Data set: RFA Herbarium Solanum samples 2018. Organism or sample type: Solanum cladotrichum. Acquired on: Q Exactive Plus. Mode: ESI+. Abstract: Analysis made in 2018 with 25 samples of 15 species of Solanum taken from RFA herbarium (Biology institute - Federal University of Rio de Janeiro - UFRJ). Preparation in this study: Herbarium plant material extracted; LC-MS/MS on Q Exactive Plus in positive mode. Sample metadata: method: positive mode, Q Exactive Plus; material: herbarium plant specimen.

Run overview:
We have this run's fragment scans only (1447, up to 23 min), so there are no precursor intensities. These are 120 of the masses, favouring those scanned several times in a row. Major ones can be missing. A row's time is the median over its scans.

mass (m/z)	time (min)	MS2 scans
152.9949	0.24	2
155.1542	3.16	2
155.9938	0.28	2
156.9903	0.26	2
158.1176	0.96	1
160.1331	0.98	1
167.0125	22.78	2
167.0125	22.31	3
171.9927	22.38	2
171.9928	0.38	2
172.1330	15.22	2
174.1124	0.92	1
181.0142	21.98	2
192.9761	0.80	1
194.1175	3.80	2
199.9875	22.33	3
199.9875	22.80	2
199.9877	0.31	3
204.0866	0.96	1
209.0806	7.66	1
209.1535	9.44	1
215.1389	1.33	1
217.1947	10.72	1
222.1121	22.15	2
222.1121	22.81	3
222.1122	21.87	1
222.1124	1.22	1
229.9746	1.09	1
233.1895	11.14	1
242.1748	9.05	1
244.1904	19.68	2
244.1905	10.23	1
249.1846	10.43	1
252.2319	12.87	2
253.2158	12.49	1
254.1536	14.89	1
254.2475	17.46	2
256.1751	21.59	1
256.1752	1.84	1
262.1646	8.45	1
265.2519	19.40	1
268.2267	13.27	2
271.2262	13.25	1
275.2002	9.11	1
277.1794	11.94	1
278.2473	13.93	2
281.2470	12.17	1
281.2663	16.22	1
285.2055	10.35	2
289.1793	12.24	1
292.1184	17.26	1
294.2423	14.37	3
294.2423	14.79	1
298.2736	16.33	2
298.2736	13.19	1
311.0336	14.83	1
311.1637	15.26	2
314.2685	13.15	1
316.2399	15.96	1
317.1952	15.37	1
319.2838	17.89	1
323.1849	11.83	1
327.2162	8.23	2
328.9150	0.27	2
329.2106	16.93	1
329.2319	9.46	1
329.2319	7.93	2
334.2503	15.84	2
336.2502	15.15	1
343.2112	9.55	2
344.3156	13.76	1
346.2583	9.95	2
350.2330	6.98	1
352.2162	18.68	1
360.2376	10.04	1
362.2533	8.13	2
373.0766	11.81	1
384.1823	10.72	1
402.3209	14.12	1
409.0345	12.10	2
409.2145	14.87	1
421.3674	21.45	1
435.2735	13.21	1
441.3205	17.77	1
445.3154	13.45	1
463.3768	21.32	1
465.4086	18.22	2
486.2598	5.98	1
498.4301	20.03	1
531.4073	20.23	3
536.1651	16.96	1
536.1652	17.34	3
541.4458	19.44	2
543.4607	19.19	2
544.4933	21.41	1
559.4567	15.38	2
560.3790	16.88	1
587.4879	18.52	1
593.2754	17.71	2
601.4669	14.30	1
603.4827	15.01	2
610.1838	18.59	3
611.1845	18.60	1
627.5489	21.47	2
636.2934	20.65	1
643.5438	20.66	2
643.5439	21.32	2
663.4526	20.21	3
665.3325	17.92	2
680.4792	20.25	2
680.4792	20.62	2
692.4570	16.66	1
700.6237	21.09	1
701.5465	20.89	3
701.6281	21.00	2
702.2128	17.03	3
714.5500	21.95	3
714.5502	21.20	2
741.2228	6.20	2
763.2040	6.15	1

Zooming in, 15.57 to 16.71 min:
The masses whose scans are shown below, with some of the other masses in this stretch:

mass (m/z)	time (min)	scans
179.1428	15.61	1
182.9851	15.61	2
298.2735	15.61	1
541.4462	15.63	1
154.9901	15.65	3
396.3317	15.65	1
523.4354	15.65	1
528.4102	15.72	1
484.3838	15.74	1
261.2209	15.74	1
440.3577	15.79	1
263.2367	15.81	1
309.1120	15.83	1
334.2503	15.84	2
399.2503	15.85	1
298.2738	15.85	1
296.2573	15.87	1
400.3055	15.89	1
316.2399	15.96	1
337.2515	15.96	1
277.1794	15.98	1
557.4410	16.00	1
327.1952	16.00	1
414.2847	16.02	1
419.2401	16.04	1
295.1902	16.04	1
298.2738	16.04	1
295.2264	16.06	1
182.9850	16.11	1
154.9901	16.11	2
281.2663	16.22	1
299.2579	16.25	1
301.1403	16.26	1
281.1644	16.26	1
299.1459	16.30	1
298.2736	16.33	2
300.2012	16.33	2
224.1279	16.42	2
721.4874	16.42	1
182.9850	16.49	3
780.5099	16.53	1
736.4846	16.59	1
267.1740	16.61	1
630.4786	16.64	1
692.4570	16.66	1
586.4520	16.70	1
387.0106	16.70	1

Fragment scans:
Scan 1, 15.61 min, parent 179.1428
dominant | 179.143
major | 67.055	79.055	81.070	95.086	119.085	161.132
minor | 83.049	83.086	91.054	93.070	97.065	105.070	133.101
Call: The ion is C12H19O+. (p = 1.00).
Peaks:
  67.055 C5H7+
  79.055 C6H7+
  81.070 C6H9+ (C6H10O lost)
  83.049 C5H7O+ (C7H12 lost)
  83.086 C6H11+ (C6H8O lost)
  91.054 C7H7+ (C5H12O lost)
  93.070 C7H9+ (C5H10O lost)
  95.086 C7H11+ (C5H8O lost)
  97.065 C6H9O+ (C6H10 lost)
  105.070 C8H9+ (C4H10O lost)
  119.085 C9H11+ (C3H8O lost)
  133.101 C10H13+ (C2H6O lost)
  161.132 C12H17+ (H2O lost)
  179.143 C12H19O+ (precursor)

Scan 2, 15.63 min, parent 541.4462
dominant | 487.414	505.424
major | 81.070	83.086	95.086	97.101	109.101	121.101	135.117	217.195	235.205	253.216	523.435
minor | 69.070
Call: The ion is C32H61O6+. (p = 0.94).
Peaks:
  69.070 C5H9+
  81.070 C6H9+
  83.086 C6H11+
  95.086 C7H11+
  97.101 C7H13+
  109.101 C8H13+
  121.101 C9H13+
  135.117 C10H15+
  217.195 C16H25+
  235.205 C16H27O+
  253.216 C16H29O2+
  487.414 C32H55O3+ (3 H2O lost)
  505.424 C32H57O4+ (2 H2O lost)
  523.435 C32H59O5+ (H2O lost)

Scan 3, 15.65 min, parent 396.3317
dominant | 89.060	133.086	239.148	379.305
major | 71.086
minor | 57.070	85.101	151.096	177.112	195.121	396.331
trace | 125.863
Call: [M+NH4]+ of C20H42O6; a weak lead is 2-[2-[2-[2-(2-decoxyethoxy)ethoxy]ethoxy]ethoxy]ethanol, CCCCCCCCCCOCCOCCOCCOCCOCCO or something close to it. (p = 0.57). Class: Organooxygen compounds.
Peaks:
  57.070 C4H9+
  71.086 C5H11+
  85.101 C6H13+
  89.060 C4H9O2+
  133.086 C6H13O3+
  151.096 C6H15O4+
  177.112 C8H17O4+
  239.148 C10H23O6+
  379.305 C20H43O6+ (NH3 lost)
  396.331 C20H46NO6+ (precursor)

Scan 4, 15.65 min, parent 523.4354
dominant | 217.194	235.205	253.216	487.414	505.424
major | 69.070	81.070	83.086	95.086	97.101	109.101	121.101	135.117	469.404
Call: The ion is C32H59O5+. (p = 0.93).
Peaks:
  69.070 C5H9+
  81.070 C6H9+
  83.086 C6H11+
  95.086 C7H11+
  97.101 C7H13+
  109.101 C8H13+
  121.101 C9H13+
  135.117 C10H15+
  217.194 C16H25+
  235.205 C16H27O+
  253.216 C16H29O2+
  469.404 C32H53O2+ (3 H2O lost)
  487.414 C32H55O3+ (2 H2O lost)
  505.424 C32H57O4+ (H2O lost)

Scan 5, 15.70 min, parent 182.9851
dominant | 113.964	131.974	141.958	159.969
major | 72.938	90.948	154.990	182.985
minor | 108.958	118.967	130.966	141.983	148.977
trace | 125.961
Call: Reads as inorganic or metal-containing ion. (p = 0.80)

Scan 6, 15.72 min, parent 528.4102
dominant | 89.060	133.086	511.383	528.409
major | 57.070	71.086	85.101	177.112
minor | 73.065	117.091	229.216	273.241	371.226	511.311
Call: [M+NH4]+ of C26H54O9; a weak lead is CCCCCCCCCCOCCOCCOCCOCCOCCOCCOCCOCCO or something close to it. (p = 0.59). Class: Organooxygen compounds.
Peaks:
  57.070 C4H9+
  71.086 C5H11+
  73.065 C4H9O+
  85.101 C6H13+
  89.060 C4H9O2+
  117.091 C6H13O2+
  133.086 C6H13O3+
  177.112 C8H17O4+
  229.216 C14H29O2+
  511.383 C26H55O9+ (NH3 lost)
  528.409 C26H58NO9+ (precursor)

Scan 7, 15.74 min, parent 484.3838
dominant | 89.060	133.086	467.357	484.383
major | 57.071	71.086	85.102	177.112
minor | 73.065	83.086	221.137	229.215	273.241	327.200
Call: [M+NH4]+ of C24H50O8; a weak lead is CCCCCCCCCCOCCOCCOCCOCCOCCOCCOCCO or something close to it. (p = 0.66). Class: Organooxygen compounds.
Peaks:
  57.071 C4H9+
  71.086 C5H11+
  73.065 C4H9O+
  83.086 C6H11+
  85.102 C6H13+
  89.060 C4H9O2+
  133.086 C6H13O3+
  177.112 C8H17O4+
  229.215 C14H29O2+
  327.200 C14H31O8+
  467.357 C24H51O8+ (NH3 lost)
  484.383 C24H54NO8+ (precursor)

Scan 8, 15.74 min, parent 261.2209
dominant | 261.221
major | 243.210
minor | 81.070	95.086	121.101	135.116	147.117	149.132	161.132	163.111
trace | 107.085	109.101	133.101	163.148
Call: The ion is C18H29O+. (p = 1.00).
Peaks:
  81.070 C6H9+
  95.086 C7H11+
  107.085 C8H11+
  109.101 C8H13+
  121.101 C9H13+
  133.101 C10H13+
  135.116 C10H15+
  147.117 C11H15+
  149.132 C11H17+
  161.132 C12H17+
  163.111 C11H15O+ (C7H14 lost)
  163.148 C12H19+ (C6H10O lost)
  243.210 C18H27+ (H2O lost)
  261.221 C18H29O+ (precursor)

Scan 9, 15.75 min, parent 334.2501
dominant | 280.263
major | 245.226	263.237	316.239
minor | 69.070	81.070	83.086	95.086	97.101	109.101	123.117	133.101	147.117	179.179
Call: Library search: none. Formula: undetermined. Precursor loses H2O to 316.239. By mass alone: 147.117 C11H15+, 133.101 C10H13+, 123.117 C9H15+, 109.101 C8H13+, 97.101 C7H13+, 95.086 C7H11+, 83.086 C6H11+, 81.070 C6H9+.

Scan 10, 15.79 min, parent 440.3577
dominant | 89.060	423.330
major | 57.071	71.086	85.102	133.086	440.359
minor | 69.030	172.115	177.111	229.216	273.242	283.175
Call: [M+NH4]+ of C22H46O7; a weak lead is CCCCCCCCCCOCCOCCOCCOCCOCCOCCO or something close to it. (p = 0.62). Class: Organooxygen compounds.
Peaks:
  57.071 C4H9+
  71.086 C5H11+
  85.102 C6H13+
  89.060 C4H9O2+
  133.086 C6H13O3+
  177.111 C8H17O4+
  229.216 C14H29O2+
  283.175 C12H27O7+
  423.330 C22H47O7+ (NH3 lost)
  440.359 C22H50NO7+ (precursor)

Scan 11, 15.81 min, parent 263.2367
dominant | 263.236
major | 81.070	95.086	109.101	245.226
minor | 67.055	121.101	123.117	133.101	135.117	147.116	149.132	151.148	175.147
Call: The ion is C18H31O+. (p = 1.00). Class: Fatty Acyls.
Peaks:
  67.055 C5H7+
  81.070 C6H9+
  95.086 C7H11+
  109.101 C8H13+
  121.101 C9H13+
  123.117 C9H15+
  133.101 C10H13+
  135.117 C10H15+
  147.116 C11H15+
  149.132 C11H17+
  151.148 C11H19+
  175.147 C13H19+ (C5H12O lost)
  245.226 C18H29+ (H2O lost)
  263.236 C18H31O+ (precursor)

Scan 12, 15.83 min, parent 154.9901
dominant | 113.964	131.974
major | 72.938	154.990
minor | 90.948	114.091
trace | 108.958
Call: Reads as inorganic or metal-containing ion. (p = 0.80)

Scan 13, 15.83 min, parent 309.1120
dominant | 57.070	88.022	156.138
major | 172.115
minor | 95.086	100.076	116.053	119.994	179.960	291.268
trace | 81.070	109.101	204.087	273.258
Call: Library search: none. Formula: undetermined. By mass alone: 156.138 C9H18NO+, 100.076 C5H10NO+.

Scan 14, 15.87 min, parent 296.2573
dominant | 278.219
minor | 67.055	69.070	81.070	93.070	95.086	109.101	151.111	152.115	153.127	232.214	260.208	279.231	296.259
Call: Tentative composition C18H34NO2+. Some main peaks are unassigned, so the spectrum may be mixed.

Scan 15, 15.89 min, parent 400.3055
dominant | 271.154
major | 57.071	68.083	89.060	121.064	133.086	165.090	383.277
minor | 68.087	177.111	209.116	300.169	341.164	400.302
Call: Likely Triton X-45(n=4), CC(C)(C)CC(C)(C)c1ccc(OCCOCCOCCOCCO)cc1 (C22H38O5, [M+NH4]+). (p = 0.78). Class: Benzene and substituted derivatives.
Peaks:
  57.071 C4H9+
  121.064 C8H9O+
  165.090 C10H13O2+
  271.154 C14H23O5+
  400.302 C22H42NO5+ (precursor)
Structure candidates for C22H38O5 [M+NH4]+, most likely first:
  Triton X-45(n=4), CC(C)(C)CC(C)(C)c1ccc(OCCOCCOCCOCCO)cc1 (0.78)
  none of these (0.22)

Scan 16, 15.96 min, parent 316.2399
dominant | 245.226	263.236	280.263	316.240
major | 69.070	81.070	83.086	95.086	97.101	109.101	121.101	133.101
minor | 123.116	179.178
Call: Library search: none. Formula: undetermined. Precursor loses HCl to 280.263. By mass alone: 133.101 C10H13+, 123.116 C9H15+, 121.101 C9H13+, 109.101 C8H13+, 97.101 C7H13+, 95.086 C7H11+, 83.086 C6H11+, 81.070 C6H9+.

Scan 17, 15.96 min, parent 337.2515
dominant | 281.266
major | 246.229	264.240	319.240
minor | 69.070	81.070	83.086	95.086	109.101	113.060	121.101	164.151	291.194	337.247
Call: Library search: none. Formula: undetermined. Precursor loses H2O to 319.240. By mass alone: 121.101 C9H13+, 113.060 C6H9O2+, 109.101 C8H13+, 95.086 C7H11+, 83.086 C6H11+, 81.070 C6H9+, 69.070 C5H9+.

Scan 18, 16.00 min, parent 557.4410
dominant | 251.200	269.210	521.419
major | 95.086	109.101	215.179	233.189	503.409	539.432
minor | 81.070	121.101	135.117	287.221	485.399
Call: C32H61O7+; most likely C32H60O7 as [M+H]+. No structure assigned. (p = 0.87).
Peaks:
  81.070 C6H9+
  95.086 C7H11+
  109.101 C8H13+
  121.101 C9H13+
  135.117 C10H15+
  215.179 C16H23+
  233.189 C16H25O+
  251.200 C16H27O2+
  269.210 C16H29O3+
  287.221 C16H31O4+
  485.399 C32H53O3+
  503.409 C32H55O4+ (3 H2O lost)
  521.419 C32H57O5+ (2 H2O lost)

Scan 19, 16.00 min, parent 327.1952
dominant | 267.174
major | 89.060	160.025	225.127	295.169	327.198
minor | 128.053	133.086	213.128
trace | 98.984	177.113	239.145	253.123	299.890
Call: C21H27O3+; most likely C21H26O3 as [M+H]+. No structure assigned. (p = 0.70).
Peaks:
  213.128 C15H17O+
  225.127 C16H17O+
  267.174 C19H23O+ (C2H4O2 lost)
  295.169 C20H23O2+ (CH4O lost)
  327.198 C21H27O3+ (precursor)
Structure candidates, most likely first:
  COC(=O)C1(C)CCCC2(C)C1=CC(=O)c1cc(C(C)C)ccc12 as [M+H]+ (0.44)
  COC(=O)C1(C)CCCC2(C)c3ccc(C(C)C)cc3C(=O)C(O)C12 as [M+H-H2O]+ (0.06)
  none of these (0.50)

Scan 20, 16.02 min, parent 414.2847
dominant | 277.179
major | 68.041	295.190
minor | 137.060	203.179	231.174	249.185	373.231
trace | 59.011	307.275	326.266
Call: C22H40NO6+; most likely C22H36O6 as [M+NH4]+. No structure assigned. Some main peaks are unassigned, so the spectrum may be mixed.

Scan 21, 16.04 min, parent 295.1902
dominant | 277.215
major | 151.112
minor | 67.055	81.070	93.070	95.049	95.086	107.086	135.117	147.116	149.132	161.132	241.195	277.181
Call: Tentative composition C17H27O4+. Some main peaks are unassigned, so the spectrum may be mixed.

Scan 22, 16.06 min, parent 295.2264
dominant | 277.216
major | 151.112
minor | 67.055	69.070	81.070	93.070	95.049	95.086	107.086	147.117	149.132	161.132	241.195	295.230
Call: C18H31O3+; most likely C18H30O3 as [M+H]+. No structure assigned. (p = 0.98). Class: Fatty Acyls.
Peaks:
  67.055 C5H7+
  69.070 C5H9+
  81.070 C6H9+
  93.070 C7H9+
  95.049 C6H7O+
  95.086 C7H11+
  107.086 C8H11+
  147.117 C11H15+
  149.132 C11H17+
  151.112 C10H15O+
  161.132 C12H17+
  241.195 C18H25+ (3 H2O lost)
  277.216 C18H29O2+ (H2O lost)

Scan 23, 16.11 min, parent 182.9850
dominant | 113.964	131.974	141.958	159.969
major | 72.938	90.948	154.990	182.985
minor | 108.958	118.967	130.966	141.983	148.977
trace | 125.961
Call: Reads as inorganic or metal-containing ion. (p = 0.80)

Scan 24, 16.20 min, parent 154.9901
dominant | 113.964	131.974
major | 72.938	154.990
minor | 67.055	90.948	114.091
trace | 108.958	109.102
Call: Reads as inorganic or metal-containing ion. (p = 0.80)

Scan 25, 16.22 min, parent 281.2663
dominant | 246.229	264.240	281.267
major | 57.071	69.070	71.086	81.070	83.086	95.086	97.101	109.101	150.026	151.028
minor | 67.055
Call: The ion is C18H34NO+. What was isolated is the M+1 isotope of that ion. (p = 0.98)

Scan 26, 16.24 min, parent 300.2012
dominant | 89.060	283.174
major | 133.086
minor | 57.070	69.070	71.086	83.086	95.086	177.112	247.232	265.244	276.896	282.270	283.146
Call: Likely Hexaethylene glycol, OCCOCCOCCOCCOCCOCCO (C12H26O7, [M+NH4]+). (p = 0.89). Class: Organooxygen compounds.
Peaks:
  57.070 C4H9+
  69.070 C5H9+
  71.086 C5H11+
  83.086 C6H11+
  89.060 C4H9O2+
  95.086 C7H11+
  133.086 C6H13O3+
  283.174 C12H27O7+ (NH3 lost)
Structure candidates for C12H26O7 [M+NH4]+, most likely first:
  Hexaethylene glycol, OCCOCCOCCOCCOCCOCCO (0.89)
  none of these (0.11)

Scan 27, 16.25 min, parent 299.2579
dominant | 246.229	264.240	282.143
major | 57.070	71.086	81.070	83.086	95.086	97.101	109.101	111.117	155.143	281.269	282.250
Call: C18H35O3+; most likely C18H34O3 as [M+H]+. No structure assigned. (p = 0.80). Class: Fatty Acyls.
Peaks:
  57.070 C4H9+
  71.086 C5H11+
  81.070 C6H9+
  83.086 C6H11+
  95.086 C7H11+
  97.101 C7H13+
  109.101 C8H13+
  111.117 C8H15+
  155.143 C10H19O+

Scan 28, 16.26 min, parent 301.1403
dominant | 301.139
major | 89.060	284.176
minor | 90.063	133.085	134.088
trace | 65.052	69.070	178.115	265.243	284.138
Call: Tentative composition C16H22NaO4+. This scan alone may not settle the call.

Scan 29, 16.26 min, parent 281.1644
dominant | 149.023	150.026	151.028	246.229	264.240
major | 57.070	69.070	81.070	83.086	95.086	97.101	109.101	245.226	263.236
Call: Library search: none. Formula: undetermined. By mass alone: 109.101 C8H13+, 97.101 C7H13+, 95.086 C7H11+, 83.086 C6H11+, 81.070 C6H9+.

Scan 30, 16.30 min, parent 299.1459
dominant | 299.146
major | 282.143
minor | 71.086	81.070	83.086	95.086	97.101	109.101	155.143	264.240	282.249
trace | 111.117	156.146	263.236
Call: Tentative composition C19H23OS+. This scan alone may not settle the call. (p = 0.88).
Peaks:
  71.086 C5H11+
  81.070 C6H9+
  83.086 C6H11+
  95.086 C7H11+
  97.101 C7H13+
  109.101 C8H13+
  111.117 C8H15+
  282.143 C19H22S+•
  299.146 C19H23OS+ (precursor)

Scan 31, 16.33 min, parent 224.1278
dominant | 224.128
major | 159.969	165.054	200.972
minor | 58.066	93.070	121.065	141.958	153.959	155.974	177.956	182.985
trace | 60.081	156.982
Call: Tentative composition C12H18NO3+.

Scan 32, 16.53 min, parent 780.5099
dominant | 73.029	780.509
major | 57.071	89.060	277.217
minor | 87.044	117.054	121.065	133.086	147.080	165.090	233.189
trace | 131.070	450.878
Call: C39H74NO14+; most likely C39H70O14 as [M+NH4]+. No structure assigned. (p = 0.81).
Peaks:
  57.071 C4H9+
  73.029 C3H5O2+
  87.044 C4H7O2+
  89.060 C4H9O2+
  117.054 C5H9O3+
  121.065 C8H9O+
  133.086 C6H13O3+
  147.080 C10H11O+
  165.090 C10H13O2+
  233.189 C16H25O+
  277.217 C18H29O2+
  780.509 C39H74NO14+ (precursor)
Structure candidates for C39H70O14 [M+NH4]+, most likely first:
  CC(C)(C)CC(C)(C)c1ccc(OCCOCCOCCOCCOCCOCCOCCOCCOCCOCCOCCOCCOC=O)cc1 (in silico) (0.07)
  CCCCCCCCc1ccc(OCCOCCOCCOCCOCCOCCOCCOCCOCCOCCOCCOCCC(=O)O)cc1 (0.06)
  CCCCCCCCc1ccc(OCCOCCOCCOCCOCCOCCOCCOCCOCCOCCOCCOCC(=O)OC)cc1 (0.04)
  none of these (0.83)

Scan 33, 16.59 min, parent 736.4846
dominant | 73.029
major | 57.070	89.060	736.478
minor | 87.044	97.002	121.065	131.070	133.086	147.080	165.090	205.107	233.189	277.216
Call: C37H70NO13+; most likely C37H66O13 as [M+NH4]+. No structure assigned. (p = 0.82). Class: Benzene and substituted derivatives.
Peaks:
  57.070 C4H9+
  73.029 C3H5O2+
  87.044 C4H7O2+
  89.060 C4H9O2+
  121.065 C8H9O+
  131.070 C6H11O3+
  133.086 C6H13O3+
  147.080 C10H11O+
  165.090 C10H13O2+
  205.107 C9H17O5+
  233.189 C16H25O+
  277.216 C18H29O2+
  736.478 C37H70NO13+ (precursor)
Structure candidates for C37H66O13 [M+NH4]+, most likely first:
  CC(C)(C)CC(C)(C)c1ccc(OCCOCCOCCOCCOCCOCCOCCOCCOCCOCCOCCOC=O)cc1 (in silico) (0.13)
  CCCCCCCCc1ccc(OCCOCCOCCOCCOCCOCCOCCOCCOCCOCCOCC(=O)OC)cc1 (0.03)
  none of these (0.84)

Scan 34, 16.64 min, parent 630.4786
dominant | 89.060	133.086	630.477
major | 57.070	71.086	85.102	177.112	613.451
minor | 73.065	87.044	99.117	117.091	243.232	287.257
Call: [M+NH4]+ of C31H64O11; a weak lead is CCCCCCCCCCCOCCOCCOCCOCCOCCOCCOCCOCCOCCOCCO or something close to it. (p = 0.59). Class: Organooxygen compounds.
Peaks:
  57.070 C4H9+
  71.086 C5H11+
  73.065 C4H9O+
  85.102 C6H13+
  87.044 C4H7O2+
  89.060 C4H9O2+
  99.117 C7H15+
  117.091 C6H13O2+
  133.086 C6H13O3+
  177.112 C8H17O4+
  243.232 C15H31O2+
  287.257 C17H35O3+
  613.451 C31H65O11+ (NH3 lost)
  630.477 C31H68NO11+ (precursor)

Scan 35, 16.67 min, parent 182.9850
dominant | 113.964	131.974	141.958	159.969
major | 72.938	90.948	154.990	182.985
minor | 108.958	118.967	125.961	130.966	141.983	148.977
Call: Reads as inorganic or metal-containing ion. (p = 0.80)

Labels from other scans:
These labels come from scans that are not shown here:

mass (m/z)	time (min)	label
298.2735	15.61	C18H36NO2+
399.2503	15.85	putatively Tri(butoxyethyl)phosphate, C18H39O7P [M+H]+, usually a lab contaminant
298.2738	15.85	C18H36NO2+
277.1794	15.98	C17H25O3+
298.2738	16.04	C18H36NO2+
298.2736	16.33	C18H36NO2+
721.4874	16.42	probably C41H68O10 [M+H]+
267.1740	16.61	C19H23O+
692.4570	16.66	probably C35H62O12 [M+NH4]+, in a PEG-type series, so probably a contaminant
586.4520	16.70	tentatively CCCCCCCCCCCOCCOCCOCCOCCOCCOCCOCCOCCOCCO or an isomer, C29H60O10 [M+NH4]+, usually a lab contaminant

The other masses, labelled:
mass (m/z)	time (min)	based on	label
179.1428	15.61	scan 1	C12H19O+
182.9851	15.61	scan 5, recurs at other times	probably an inorganic or metal-containing ion (perhaps background, or a peak's tail)
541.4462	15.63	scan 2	C32H61O6+
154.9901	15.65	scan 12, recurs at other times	probably an inorganic or metal-containing ion (perhaps background, or a peak's tail)
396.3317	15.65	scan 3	tentatively 2-[2-[2-[2-(2-decoxyethoxy)ethoxy]ethoxy]ethoxy]ethanol or an isomer, C20H42O6 [M+NH4]+, usually a lab contaminant
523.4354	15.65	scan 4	C32H59O5+
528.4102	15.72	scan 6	tentatively CCCCCCCCCCOCCOCCOCCOCCOCCOCCOCCOCCO or an isomer, C26H54O9 [M+NH4]+, usually a lab contaminant
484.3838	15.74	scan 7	tentatively CCCCCCCCCCOCCOCCOCCOCCOCCOCCOCCO or an isomer, C24H50O8 [M+NH4]+, usually a lab contaminant
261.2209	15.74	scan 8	C18H29O+
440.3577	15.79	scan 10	tentatively CCCCCCCCCCOCCOCCOCCOCCOCCOCCO or an isomer, C22H46O7 [M+NH4]+, usually a lab contaminant
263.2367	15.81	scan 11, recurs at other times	C18H31O+ (perhaps background, or a peak's tail)
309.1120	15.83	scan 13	not assigned
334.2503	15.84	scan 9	not assigned
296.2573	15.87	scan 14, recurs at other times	tentatively C18H34NO2+ (the spectrum may be mixed) (perhaps background, or a peak's tail)
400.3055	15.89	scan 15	likely Triton X-45(n=4), C22H38O5 [M+NH4]+, usually a lab contaminant
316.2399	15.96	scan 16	not assigned
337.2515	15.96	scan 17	not assigned
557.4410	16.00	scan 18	probably C32H60O7 [M+H]+
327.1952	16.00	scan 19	probably C21H26O3 [M+H]+
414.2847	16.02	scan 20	probably C22H36O6 [M+NH4]+ (the spectrum may be mixed)
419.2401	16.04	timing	probably [M+Na]+ of the molecule that gives 414.2847 (C22H36O6)
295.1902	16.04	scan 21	tentatively C17H27O4+ (the spectrum may be mixed)
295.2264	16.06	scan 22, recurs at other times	probably C18H30O3 [M+H]+ (perhaps background, or a peak's tail)
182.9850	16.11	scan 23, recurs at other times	probably an inorganic or metal-containing ion (perhaps background, or a peak's tail)
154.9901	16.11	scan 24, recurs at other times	probably an inorganic or metal-containing ion (perhaps background, or a peak's tail)
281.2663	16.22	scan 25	perhaps an isotope peak of C18H34NO+
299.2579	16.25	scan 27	probably C18H34O3 [M+H]+
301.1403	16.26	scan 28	tentatively C16H22NaO4+
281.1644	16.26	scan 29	not assigned
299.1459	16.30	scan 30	tentatively C19H23OS+
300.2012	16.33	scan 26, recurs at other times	likely Hexaethylene glycol, C12H26O7 [M+NH4]+, usually a lab contaminant (perhaps background, or a peak's tail)
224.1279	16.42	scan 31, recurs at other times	tentatively C12H18NO3+ (perhaps background, or a peak's tail)
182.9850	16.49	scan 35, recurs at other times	probably an inorganic or metal-containing ion (perhaps background, or a peak's tail)
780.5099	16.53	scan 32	probably C39H70O14 [M+NH4]+, in a PEG-type series, so probably a contaminant
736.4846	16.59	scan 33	probably C37H66O13 [M+NH4]+, in a PEG-type series, so probably a contaminant
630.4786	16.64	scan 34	tentatively CCCCCCCCCCCOCCOCCOCCOCCOCCOCCOCCOCCOCCOCCO or an isomer, C31H64O11 [M+NH4]+, usually a lab contaminant
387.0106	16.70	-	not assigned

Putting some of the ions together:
- At 16.02 min, 2 masses probably come from one molecule, C22H36O6: 414.2847 [M+NH4]+ and 419.2401 [M+Na]+.